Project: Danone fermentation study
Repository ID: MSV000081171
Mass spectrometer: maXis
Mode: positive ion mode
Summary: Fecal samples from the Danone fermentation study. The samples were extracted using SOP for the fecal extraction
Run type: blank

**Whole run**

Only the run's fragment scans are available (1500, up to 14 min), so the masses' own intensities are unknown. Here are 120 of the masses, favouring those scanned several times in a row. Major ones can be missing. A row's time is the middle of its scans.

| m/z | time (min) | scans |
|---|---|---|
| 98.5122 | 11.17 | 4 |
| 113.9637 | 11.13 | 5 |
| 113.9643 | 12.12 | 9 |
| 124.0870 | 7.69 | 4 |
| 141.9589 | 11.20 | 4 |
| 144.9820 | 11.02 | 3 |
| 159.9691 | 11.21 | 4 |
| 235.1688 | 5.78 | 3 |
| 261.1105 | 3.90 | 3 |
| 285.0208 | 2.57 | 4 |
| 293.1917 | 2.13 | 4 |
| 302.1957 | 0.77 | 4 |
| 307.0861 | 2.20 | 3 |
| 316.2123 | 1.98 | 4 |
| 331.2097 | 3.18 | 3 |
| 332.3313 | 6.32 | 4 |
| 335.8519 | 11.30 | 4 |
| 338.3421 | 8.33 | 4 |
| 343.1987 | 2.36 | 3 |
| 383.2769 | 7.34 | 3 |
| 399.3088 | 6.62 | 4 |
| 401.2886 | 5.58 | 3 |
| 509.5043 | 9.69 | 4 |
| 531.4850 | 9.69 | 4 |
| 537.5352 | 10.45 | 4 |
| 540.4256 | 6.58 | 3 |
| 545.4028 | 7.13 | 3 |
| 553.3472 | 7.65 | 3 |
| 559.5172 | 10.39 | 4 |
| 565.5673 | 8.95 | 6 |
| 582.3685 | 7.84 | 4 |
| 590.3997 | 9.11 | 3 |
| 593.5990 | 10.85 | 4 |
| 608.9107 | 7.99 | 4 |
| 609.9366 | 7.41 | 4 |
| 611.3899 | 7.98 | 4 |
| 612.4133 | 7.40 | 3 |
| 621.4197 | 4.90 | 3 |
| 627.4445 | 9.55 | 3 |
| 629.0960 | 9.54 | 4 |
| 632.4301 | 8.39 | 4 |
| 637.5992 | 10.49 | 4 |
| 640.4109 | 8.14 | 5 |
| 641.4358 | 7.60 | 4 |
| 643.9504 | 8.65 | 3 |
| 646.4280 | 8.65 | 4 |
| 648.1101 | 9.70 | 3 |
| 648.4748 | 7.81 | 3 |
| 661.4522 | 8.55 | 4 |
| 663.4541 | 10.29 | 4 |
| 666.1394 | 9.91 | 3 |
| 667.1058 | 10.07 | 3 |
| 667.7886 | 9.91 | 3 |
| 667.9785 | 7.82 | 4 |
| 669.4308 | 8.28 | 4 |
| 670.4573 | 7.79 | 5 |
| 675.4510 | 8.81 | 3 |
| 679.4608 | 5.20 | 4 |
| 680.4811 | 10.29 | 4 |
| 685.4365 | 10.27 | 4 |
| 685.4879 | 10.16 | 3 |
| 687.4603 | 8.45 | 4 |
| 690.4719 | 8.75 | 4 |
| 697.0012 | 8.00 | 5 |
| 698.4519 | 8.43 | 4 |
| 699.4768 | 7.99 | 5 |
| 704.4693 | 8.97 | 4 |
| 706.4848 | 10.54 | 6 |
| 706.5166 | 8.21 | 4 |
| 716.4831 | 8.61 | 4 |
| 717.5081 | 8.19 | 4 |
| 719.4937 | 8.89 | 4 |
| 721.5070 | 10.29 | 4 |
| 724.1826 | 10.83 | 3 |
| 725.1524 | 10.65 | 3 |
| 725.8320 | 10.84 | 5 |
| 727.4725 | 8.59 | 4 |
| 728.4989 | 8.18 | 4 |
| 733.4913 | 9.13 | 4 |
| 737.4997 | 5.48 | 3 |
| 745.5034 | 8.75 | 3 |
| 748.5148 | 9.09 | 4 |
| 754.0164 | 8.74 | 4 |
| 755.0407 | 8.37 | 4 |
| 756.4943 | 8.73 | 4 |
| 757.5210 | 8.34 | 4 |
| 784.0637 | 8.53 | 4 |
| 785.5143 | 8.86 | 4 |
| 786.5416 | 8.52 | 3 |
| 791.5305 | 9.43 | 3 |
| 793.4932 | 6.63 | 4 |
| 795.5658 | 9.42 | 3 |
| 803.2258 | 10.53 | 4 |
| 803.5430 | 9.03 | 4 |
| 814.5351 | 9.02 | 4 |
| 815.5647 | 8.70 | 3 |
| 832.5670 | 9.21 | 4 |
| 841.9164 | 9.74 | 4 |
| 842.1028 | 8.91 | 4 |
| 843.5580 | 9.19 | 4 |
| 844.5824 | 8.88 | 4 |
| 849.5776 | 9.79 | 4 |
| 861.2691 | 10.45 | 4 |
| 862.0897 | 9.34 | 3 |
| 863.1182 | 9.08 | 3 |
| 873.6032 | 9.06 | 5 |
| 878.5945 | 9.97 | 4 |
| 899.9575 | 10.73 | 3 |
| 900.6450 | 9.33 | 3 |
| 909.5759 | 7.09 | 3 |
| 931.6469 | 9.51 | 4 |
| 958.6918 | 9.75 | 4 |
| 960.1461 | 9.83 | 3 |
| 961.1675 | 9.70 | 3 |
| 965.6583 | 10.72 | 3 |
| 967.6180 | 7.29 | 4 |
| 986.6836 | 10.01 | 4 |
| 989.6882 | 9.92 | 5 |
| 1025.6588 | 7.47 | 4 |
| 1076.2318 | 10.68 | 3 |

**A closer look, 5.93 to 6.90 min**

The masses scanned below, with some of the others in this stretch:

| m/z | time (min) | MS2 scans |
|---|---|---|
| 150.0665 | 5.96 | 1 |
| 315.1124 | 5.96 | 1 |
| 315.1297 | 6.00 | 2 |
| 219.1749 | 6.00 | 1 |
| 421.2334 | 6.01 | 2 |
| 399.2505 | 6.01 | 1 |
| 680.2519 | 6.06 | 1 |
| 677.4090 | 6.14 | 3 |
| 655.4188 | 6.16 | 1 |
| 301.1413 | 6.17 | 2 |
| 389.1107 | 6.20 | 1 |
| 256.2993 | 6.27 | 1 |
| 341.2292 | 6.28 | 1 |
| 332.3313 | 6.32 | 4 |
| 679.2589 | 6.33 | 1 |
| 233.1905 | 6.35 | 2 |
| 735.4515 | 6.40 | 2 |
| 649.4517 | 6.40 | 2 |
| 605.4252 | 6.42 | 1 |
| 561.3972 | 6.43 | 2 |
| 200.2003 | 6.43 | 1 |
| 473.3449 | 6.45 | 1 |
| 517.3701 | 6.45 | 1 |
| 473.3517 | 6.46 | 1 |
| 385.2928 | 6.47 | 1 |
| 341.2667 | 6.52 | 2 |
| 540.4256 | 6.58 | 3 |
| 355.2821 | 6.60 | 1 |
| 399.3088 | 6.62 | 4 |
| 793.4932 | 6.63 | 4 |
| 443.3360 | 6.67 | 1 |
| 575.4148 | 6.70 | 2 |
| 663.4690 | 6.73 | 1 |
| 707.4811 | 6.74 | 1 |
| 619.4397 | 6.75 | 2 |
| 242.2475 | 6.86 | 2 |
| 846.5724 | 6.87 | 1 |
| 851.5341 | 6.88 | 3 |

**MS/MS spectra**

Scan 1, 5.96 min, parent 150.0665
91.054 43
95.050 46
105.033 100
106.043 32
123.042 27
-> Likely formula C7H7N3O ([M+H]+, ion C7H8N3O+).

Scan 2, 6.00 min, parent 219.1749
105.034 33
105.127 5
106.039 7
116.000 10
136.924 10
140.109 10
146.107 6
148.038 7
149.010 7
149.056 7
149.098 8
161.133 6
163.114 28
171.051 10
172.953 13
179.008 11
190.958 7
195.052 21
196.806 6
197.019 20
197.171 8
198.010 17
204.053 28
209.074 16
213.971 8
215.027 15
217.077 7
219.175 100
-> Best ion formula, uncertain: C15H23O+. A better scan would help confirm this. Some main peaks are unassigned, so the spectrum may be mixed.

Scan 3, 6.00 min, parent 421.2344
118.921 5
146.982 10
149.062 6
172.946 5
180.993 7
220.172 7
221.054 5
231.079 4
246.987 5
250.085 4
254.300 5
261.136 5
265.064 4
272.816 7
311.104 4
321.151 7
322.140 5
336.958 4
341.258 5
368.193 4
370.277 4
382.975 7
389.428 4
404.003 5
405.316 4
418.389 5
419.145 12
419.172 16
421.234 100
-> Composition C18H39NaO7P+; not identified further. A better scan would help confirm this.

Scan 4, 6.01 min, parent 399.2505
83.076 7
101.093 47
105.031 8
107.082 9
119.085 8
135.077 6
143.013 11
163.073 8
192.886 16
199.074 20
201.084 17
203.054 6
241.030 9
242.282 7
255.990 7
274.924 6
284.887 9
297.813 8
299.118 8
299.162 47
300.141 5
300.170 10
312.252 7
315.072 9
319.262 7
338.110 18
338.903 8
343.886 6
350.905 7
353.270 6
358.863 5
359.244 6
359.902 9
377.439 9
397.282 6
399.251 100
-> Composition C18H40O7P+; not identified further.

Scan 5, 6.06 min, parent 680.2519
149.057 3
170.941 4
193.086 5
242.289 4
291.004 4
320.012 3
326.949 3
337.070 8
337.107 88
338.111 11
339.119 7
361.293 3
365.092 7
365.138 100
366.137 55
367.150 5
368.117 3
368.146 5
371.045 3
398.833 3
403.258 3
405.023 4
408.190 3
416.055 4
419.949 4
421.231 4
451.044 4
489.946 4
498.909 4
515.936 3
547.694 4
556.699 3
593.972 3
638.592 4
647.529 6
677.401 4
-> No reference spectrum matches. Formula candidates: C30H43NNaO15+, score 0.18.

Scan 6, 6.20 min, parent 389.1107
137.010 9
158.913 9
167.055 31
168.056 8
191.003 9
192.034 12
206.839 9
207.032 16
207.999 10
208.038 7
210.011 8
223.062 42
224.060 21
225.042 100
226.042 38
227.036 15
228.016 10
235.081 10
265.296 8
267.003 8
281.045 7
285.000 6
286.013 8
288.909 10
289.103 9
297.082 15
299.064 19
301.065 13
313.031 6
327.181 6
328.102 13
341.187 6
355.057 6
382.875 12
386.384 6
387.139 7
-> Reads as siloxane background ion. Confidence 0.66.

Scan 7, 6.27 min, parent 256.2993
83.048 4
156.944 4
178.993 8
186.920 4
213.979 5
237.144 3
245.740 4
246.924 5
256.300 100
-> Best ion formula, uncertain: C17H38N+.

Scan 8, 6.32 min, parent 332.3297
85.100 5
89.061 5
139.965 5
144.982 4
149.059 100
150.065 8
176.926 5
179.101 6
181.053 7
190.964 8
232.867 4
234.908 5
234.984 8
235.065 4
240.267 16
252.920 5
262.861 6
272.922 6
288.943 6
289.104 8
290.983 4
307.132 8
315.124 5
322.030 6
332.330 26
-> Composition C23H42N+; not identified further. A better scan would help confirm this. Some main peaks are unassigned, so the spectrum may be mixed.

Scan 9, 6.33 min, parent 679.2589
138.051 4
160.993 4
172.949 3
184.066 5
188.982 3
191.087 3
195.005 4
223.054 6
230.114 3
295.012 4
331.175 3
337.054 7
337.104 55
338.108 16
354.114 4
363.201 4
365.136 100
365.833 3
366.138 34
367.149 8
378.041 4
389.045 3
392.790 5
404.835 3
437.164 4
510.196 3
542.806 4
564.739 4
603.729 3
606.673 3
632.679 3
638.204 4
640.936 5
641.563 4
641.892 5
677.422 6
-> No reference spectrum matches. Formula candidates: C31H44NaO15+, score 0.11.

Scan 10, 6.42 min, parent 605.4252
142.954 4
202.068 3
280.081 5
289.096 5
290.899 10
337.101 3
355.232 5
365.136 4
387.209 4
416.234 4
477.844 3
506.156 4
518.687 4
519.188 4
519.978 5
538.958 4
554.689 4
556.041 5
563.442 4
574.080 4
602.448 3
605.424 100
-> Best ion formula, uncertain: C32H61O10+. This ion alone may not settle the call.

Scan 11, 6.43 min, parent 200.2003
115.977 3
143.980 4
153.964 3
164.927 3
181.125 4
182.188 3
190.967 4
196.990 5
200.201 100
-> Composition C12H26NO+; not identified further. A better scan would help confirm this.

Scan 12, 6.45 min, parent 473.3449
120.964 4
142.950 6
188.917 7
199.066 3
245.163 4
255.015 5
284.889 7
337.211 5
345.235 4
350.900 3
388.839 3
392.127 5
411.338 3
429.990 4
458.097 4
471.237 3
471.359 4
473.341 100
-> Best ion formula, uncertain: C24H50NaO7+. A better scan would help confirm this.

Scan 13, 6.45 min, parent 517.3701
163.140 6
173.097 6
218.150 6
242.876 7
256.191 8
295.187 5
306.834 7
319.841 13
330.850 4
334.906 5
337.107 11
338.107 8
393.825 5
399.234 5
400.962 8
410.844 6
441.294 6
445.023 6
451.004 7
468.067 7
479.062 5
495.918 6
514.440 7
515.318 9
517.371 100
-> Best ion formula, uncertain: C26H54NaO8+. A better scan would help confirm this.

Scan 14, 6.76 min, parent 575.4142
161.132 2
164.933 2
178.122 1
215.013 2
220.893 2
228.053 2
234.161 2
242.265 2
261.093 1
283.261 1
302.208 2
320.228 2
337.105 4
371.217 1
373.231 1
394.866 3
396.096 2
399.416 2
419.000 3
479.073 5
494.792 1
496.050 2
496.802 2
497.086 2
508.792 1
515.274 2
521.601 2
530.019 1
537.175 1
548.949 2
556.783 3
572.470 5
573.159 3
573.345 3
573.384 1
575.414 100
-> Composition C29H60NaO9+; not identified further. This ion alone may not settle the call.

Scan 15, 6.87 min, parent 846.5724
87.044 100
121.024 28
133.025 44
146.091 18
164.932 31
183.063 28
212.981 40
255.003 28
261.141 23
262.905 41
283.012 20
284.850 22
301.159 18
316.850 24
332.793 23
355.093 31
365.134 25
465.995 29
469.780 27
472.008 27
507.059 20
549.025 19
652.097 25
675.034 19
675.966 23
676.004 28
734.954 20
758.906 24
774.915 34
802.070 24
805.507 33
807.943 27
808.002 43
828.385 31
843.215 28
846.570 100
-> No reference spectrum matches. No formula scored well. Low-mass fragments fit 146.091 C5H12N3O2+, 87.044 C4H7O2+.

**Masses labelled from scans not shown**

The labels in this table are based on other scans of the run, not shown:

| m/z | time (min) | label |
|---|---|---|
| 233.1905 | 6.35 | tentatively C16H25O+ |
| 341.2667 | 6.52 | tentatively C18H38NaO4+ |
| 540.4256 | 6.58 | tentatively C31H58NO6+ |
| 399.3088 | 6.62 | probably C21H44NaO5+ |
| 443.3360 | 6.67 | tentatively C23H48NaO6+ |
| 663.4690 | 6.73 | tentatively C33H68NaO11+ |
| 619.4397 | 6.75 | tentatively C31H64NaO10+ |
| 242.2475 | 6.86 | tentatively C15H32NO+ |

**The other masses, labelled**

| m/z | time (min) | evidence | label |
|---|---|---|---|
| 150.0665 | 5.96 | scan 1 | probably C7H7N3O [M+H]+ |
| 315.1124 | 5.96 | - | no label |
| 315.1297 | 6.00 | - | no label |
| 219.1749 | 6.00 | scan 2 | tentatively C15H23O+ (the spectrum may be mixed) |
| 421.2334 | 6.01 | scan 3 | probably C18H39NaO7P+ |
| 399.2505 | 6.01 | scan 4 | probably C18H40O7P+ |
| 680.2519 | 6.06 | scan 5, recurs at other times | no label (perhaps background, or a peak's tail) |
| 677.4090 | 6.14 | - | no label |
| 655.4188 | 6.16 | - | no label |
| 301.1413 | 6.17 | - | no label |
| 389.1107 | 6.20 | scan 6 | probably a siloxane background ion |
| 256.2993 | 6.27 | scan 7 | tentatively C17H38N+ |
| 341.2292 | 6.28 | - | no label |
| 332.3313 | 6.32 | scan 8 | probably C23H42N+ (the spectrum may be mixed) |
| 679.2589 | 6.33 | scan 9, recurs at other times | no label (perhaps background, or a peak's tail) |
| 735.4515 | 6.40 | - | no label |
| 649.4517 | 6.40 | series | probably a PEG-type polymer or detergent, in a series 44.026 Da apart in neutral mass |
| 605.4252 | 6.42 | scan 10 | tentatively C32H61O10+, in a PEG-type series, so probably a contaminant |
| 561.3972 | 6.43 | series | probably a PEG-type polymer or detergent, in a series 44.026 Da apart in neutral mass |
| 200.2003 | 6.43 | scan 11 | probably C12H26NO+ |
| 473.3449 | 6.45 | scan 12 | tentatively C24H50NaO7+, in a PEG-type series, so probably a contaminant |
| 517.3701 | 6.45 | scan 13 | tentatively C26H54NaO8+, in a PEG-type series, so probably a contaminant |
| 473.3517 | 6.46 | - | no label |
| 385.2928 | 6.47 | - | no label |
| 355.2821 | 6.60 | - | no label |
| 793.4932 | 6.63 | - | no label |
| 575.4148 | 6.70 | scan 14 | probably C29H60NaO9+ |
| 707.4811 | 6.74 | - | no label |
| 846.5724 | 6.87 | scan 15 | no label |
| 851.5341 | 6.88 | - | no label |